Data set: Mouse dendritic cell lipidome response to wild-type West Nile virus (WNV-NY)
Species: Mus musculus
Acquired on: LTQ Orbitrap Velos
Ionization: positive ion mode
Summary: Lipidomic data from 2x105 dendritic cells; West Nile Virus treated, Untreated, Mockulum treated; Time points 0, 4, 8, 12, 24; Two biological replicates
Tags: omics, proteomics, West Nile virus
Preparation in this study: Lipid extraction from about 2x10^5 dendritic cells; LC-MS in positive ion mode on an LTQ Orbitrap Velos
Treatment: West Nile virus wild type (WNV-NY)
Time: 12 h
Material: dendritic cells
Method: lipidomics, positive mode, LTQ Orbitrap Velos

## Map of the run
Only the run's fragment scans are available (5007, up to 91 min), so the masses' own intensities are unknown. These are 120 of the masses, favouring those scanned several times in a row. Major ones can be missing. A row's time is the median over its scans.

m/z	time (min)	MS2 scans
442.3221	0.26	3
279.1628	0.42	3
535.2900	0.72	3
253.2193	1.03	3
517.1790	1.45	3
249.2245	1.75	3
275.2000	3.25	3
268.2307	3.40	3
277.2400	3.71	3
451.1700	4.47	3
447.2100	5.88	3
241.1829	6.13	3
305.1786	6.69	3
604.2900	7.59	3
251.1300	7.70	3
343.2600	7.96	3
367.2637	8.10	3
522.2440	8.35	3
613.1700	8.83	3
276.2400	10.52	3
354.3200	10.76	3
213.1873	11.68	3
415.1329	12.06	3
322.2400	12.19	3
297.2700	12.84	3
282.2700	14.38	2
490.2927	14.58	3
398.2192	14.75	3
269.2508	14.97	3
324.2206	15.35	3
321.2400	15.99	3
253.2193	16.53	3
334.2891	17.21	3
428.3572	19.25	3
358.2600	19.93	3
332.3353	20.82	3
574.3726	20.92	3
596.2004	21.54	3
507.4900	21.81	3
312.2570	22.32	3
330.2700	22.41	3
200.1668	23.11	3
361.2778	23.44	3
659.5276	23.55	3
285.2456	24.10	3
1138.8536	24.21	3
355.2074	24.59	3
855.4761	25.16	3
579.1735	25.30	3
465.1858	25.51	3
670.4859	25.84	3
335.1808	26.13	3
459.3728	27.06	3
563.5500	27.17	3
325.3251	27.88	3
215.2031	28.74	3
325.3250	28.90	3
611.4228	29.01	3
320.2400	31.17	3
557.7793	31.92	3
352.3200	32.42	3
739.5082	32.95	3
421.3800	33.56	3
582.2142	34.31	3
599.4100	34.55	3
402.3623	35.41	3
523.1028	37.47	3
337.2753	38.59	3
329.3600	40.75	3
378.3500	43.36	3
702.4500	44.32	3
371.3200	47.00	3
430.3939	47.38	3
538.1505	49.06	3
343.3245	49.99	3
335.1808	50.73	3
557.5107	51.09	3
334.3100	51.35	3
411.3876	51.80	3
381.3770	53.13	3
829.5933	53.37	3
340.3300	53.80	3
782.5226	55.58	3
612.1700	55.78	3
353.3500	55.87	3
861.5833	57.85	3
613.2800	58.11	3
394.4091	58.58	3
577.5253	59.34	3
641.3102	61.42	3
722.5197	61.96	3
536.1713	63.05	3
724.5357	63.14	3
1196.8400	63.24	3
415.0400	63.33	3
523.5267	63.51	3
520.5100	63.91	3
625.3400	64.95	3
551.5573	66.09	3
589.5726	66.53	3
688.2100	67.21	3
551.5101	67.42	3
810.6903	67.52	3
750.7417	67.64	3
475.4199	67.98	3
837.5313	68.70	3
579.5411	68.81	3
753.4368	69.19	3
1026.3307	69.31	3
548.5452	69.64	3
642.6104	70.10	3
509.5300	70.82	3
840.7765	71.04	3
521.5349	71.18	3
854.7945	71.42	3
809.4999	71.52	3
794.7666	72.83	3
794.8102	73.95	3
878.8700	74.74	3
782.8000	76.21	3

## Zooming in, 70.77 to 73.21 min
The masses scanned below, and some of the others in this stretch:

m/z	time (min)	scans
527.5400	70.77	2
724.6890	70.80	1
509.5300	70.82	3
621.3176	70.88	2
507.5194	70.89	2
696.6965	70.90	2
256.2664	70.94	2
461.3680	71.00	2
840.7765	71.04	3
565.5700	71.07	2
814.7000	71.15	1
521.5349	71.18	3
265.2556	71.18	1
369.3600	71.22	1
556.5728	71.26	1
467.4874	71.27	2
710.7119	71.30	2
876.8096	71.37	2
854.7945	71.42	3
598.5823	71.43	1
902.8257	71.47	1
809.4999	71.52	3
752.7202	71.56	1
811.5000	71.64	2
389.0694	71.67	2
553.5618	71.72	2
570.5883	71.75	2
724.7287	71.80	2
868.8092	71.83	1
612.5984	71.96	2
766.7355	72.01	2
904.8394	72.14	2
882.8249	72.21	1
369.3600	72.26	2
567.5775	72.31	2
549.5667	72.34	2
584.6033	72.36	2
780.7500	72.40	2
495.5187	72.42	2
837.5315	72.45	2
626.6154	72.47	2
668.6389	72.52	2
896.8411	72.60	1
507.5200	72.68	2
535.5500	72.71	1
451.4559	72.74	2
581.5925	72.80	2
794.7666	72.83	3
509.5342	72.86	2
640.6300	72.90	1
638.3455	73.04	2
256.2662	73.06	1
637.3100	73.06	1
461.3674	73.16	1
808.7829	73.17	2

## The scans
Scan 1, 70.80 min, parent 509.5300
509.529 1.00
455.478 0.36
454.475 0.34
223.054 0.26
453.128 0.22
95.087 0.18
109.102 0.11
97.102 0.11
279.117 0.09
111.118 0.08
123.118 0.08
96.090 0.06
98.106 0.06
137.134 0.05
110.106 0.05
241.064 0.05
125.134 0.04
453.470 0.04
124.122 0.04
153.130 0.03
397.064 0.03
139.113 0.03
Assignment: Losses from the precursor: C4H8 to 453.470. Low-mass fragments fit 125.134 C9H17+, 111.118 C8H15+, 97.102 C7H13+.

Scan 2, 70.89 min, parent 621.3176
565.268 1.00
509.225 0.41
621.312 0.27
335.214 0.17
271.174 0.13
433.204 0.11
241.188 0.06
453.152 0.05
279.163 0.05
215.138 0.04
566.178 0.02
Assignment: The ion is C33H51O7P2+. This scan alone may not settle the call.

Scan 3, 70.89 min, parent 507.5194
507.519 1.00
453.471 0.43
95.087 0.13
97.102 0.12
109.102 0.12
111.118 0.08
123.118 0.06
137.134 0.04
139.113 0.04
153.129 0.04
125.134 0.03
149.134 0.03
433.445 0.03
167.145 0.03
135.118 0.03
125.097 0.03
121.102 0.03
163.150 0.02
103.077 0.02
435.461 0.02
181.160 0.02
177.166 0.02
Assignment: Best ion formula, uncertain: C34H67O2+. (p = 0.52).
Peaks:
  95.087 C7H11+
  97.102 C7H13+
  103.077 C5H11O2+
  109.102 C8H13+
  111.118 C8H15+
  121.102 C9H13+
  123.118 C9H15+
  125.097 C8H13O+
  125.134 C9H17+
  135.118 C10H15+
  137.134 C10H17+
  139.113 C9H15O+
  149.134 C11H17+
  153.129 C10H17O+
  163.150 C12H19+
  167.145 C11H19O+
  181.160 C12H21O+
  433.445 C30H57O+ (loss of C4H10O)
  435.461 C30H59O+ (loss of C4H8O)
  453.471 C30H61O2+ (loss of C4H6)
  507.519 C34H67O2+ (precursor)

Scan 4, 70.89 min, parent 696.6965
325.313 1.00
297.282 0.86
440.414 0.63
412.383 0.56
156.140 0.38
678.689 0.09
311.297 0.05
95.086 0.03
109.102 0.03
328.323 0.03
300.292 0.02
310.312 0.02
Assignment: Candidate ion formulas, none certain: C44H90NO4+ 0.82. Top candidate: [M+H]+ of C44H89NO4. Assuming C44H90NO4+: fragment formulas: 678.689 C44H88NO3+, 440.414 C27H54NO3+, 412.383 C25H50NO3+, 325.313 C21H41O2+, 311.297 C20H39O2+, 297.282 C19H37O2+, 156.140 C9H18NO+.

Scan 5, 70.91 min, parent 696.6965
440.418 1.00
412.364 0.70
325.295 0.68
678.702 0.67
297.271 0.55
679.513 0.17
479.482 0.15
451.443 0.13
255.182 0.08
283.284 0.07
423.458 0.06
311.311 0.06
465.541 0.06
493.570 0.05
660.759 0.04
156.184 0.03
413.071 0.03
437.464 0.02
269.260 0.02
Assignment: Candidate ion formulas, none certain: C44H90NO4+ 0.30.

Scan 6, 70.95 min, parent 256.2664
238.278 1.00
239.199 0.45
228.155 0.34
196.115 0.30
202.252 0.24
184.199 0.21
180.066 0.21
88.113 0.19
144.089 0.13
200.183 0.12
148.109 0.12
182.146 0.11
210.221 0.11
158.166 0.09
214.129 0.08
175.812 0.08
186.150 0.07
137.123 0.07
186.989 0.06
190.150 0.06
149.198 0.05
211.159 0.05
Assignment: Low-mass fragments fit 88.113 C5H14N+.

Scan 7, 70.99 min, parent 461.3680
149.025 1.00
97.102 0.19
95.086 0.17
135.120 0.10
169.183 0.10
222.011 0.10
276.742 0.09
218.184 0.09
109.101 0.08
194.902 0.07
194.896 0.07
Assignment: Best ion formula, uncertain: C29H49O4+. (p = 0.82). Class: Benzene and substituted derivatives.
Structure candidates for C29H48O4 [M+H]+, most likely first:
  2-henicosoxycarbonylbenzoic acid, CCCCCCCCCCCCCCCCCCCCCOC(=O)c1ccccc1C(=O)O (0.10)
  1-O-decyl 2-O-undecyl benzene-1,2-dicarboxylate, CCCCCCCCCCCOC(=O)c1ccccc1C(=O)OCCCCCCCCCC (0.07)
  none of these (0.83)
Peaks:
  95.086 C7H11+
  97.102 C7H13+
  109.101 C8H13+
  135.120 C10H15+
  149.025 C8H5O3+

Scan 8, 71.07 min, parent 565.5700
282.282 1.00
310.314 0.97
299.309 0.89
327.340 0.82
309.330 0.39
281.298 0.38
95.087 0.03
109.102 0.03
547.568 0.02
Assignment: Likely N-[2-(hexadecanoylamino)ethyl]octadecanamide, CCCCCCCCCCCCCCCCCC(=O)NCCNC(=O)CCCCCCCCCCCCCCC or a close isomer (C36H72N2O2, [M+H]+). (p = 0.73). Class: Fatty Acyls.
Peaks:
  281.298 C18H37N2+
  282.282 C18H36NO+
  299.309 C18H39N2O+
  309.330 C20H41N2+
  310.314 C20H40NO+
  327.340 C20H43N2O+

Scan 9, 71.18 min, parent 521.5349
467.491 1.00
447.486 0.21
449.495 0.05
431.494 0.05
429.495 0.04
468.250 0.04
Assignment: Candidate ion formulas, none certain: C35H69O2+ 0.13.

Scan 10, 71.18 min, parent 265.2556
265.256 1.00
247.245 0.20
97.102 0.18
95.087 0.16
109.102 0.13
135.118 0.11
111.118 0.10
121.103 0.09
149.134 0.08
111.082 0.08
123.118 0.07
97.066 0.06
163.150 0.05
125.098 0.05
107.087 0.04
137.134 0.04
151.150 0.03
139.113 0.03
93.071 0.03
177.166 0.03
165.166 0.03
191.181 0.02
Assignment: The ion is C18H33O+. (p = 1.00). Class: Fatty Acyls.
Peaks:
  93.071 C7H9+
  95.087 C7H11+
  97.066 C6H9O+
  97.102 C7H13+
  107.087 C8H11+
  109.102 C8H13+
  111.082 C7H11O+
  111.118 C8H15+
  121.103 C9H13+
  123.118 C9H15+
  125.098 C8H13O+
  135.118 C10H15+
  137.134 C10H17+
  139.113 C9H15O+
  149.134 C11H17+
  151.150 C11H19+
  163.150 C12H19+
  165.166 C12H21+
  177.166 C13H21+ (loss of C5H12O)
  191.181 C14H23+ (loss of C4H10O)
  247.245 C18H31+ (loss of H2O)
  265.256 C18H33O+ (precursor)

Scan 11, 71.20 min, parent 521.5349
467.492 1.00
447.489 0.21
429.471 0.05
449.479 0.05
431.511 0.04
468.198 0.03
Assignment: Candidate ion formulas, none certain: C35H69O2+ 0.25.

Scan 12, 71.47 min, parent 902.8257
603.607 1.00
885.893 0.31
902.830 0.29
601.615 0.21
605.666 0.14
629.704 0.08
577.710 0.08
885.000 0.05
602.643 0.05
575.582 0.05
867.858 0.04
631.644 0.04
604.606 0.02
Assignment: Best ion formula, uncertain: C57H108NO6+. (p = 0.76).
Peaks:
  575.582 C39H75O2+
  603.607 C41H79O2+
  605.666 C42H85O+
  629.704 C45H89+
  902.830 C57H108NO6+ (precursor)

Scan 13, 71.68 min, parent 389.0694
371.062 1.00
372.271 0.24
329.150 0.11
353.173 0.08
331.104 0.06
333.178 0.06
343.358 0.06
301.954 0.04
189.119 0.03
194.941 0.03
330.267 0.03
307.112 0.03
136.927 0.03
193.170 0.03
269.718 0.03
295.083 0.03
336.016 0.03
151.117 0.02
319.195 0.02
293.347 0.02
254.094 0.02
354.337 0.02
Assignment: Candidate ion formulas, none certain: C13H18NaO12+ 0.16. Losses from the precursor: H2O to 371.062.

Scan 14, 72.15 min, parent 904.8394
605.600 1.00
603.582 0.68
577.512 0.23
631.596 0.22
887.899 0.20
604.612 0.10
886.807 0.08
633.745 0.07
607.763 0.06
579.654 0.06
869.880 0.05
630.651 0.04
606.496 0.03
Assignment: Best ion formula, uncertain: C57H110NO6+. (p = 0.76).
Peaks:
  579.654 C40H83O+
  603.582 C40H75O3+
  604.612 C40H78NO2+
  605.600 C40H77O3+
  631.596 C38H79O6+

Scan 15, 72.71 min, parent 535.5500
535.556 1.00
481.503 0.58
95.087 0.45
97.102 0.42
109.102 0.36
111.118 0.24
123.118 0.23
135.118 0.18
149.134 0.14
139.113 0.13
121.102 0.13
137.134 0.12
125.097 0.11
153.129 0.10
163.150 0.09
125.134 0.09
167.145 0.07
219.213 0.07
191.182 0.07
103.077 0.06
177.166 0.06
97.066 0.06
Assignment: Candidate ion formulas, none certain: C36H71O2+ 0.63. Assuming C36H71O2+: fragments: 481.503 C32H65O2+, 219.213 C16H27+, 191.182 C14H23+, 177.166 C13H21+, 167.145 C11H19O+, 163.150 C12H19+, 153.129 C10H17O+, 149.134 C11H17+, 139.113 C9H15O+, 137.134 C10H17+, 135.118 C10H15+, 125.134 C9H17+, 125.097 C8H13O+, 123.118 C9H15+, 121.102 C9H13+, 111.118 C8H15+, 109.102 C8H13+, 103.077 C5H11O2+, 97.102 C7H13+, 97.066 C6H9O+, 95.087 C7H11+.

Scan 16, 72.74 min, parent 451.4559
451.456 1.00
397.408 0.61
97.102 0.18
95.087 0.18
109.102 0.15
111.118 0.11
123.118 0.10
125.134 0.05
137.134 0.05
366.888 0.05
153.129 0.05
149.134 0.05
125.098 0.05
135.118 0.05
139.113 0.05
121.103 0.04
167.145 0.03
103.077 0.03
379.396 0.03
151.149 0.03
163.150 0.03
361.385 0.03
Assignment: Candidate ion formulas, none certain: C30H59O2+ 0.47. Low-mass fragments fit 125.134 C9H17+, 111.118 C8H15+, 97.102 C7H13+.

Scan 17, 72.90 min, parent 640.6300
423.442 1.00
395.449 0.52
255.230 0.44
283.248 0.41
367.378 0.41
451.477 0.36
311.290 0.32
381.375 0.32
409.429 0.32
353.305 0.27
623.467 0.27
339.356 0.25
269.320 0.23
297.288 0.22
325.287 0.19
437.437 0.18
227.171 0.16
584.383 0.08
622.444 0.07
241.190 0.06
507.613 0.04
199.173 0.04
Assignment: Best ion formula, uncertain: C40H82NO4+. This scan alone may not settle the call.

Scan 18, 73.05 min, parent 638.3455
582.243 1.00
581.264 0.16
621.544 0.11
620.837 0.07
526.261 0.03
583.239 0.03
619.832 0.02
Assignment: Best ion formula, uncertain: C33H54NO7P2+. Another ion of the same compound would help confirm this. Much of the strong signal is not assigned to this ion.

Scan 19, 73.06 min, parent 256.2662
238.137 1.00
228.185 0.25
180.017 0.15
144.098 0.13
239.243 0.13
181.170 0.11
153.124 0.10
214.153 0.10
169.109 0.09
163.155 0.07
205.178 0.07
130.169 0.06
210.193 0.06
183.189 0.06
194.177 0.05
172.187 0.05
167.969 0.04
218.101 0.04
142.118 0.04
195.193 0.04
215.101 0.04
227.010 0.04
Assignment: Best ion formula, uncertain: C16H34NO+. This scan alone may not settle the call. Much of the strong signal is not assigned to this ion.

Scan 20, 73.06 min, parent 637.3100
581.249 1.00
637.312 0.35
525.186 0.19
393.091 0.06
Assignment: Candidate ion formulas, none certain: C29H49O15+ 0.33. Losses from the precursor: C4H8 to 581.249.

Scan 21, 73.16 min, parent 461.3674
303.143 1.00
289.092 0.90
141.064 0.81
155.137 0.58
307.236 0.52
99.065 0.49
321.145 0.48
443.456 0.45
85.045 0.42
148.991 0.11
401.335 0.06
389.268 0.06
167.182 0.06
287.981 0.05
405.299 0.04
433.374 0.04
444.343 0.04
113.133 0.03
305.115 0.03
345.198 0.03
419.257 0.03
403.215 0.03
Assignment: Best ion formula, uncertain: C29H49O4+. This scan alone may not settle the call. Much of the strong signal is not assigned to this ion.

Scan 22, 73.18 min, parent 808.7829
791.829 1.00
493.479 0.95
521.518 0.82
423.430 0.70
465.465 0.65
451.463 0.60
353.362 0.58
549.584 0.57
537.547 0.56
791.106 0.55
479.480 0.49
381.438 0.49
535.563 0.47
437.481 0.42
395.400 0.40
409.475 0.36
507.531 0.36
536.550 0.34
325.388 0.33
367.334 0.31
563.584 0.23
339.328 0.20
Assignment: Best ion formula, uncertain: C51H102NO5+. This scan alone may not settle the call.

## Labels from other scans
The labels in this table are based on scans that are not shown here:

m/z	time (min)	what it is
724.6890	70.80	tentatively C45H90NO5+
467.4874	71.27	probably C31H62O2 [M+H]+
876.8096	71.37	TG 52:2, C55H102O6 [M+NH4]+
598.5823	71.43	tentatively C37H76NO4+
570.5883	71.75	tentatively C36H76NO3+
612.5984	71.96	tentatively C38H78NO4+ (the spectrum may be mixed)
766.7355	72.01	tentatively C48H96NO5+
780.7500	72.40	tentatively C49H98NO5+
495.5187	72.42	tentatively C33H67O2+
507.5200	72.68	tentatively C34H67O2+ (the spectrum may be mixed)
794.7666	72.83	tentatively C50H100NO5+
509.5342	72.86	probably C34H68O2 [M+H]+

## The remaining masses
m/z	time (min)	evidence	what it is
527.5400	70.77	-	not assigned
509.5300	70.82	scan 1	not assigned
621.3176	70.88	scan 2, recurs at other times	probably C33H51O7P2+ (perhaps background, or a peak's tail)
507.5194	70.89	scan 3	tentatively C34H67O2+
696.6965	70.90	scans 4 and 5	not assigned
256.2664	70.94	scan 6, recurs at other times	not assigned (perhaps background, or a peak's tail)
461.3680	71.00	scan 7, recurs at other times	tentatively C29H49O4+ (perhaps background, or a peak's tail)
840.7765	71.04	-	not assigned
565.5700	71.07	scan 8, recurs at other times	likely N-[2-(hexadecanoylamino)ethyl]octadecanamide or an isomer, C36H72N2O2 [M+H]+, usually a lab contaminant (perhaps background, or a peak's tail)
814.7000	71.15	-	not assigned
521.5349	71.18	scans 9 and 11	not assigned
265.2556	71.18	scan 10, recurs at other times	C18H33O+ (perhaps background, or a peak's tail)
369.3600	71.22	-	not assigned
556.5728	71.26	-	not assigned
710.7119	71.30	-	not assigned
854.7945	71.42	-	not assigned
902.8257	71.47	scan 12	tentatively C57H108NO6+
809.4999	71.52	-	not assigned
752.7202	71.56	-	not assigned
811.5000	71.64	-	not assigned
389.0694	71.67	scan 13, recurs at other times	not assigned (perhaps background, or a peak's tail)
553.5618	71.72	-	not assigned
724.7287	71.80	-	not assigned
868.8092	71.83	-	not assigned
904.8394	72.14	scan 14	tentatively C57H110NO6+
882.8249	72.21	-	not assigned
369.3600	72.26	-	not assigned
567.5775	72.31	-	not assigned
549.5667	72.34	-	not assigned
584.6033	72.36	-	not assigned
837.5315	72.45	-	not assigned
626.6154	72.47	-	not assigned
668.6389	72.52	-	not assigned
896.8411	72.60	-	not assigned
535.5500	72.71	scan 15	not assigned
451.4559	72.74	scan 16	not assigned
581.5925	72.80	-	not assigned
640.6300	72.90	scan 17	tentatively C40H82NO4+
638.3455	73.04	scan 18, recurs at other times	tentatively C33H54NO7P2+ (the spectrum may be mixed) (perhaps background, or a peak's tail)
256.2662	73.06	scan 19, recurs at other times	tentatively C16H34NO+ (the spectrum may be mixed) (perhaps background, or a peak's tail)
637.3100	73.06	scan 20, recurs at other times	not assigned (perhaps background, or a peak's tail)
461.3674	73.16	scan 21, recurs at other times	tentatively C29H49O4+ (the spectrum may be mixed) (perhaps background, or a peak's tail)
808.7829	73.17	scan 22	tentatively C51H102NO5+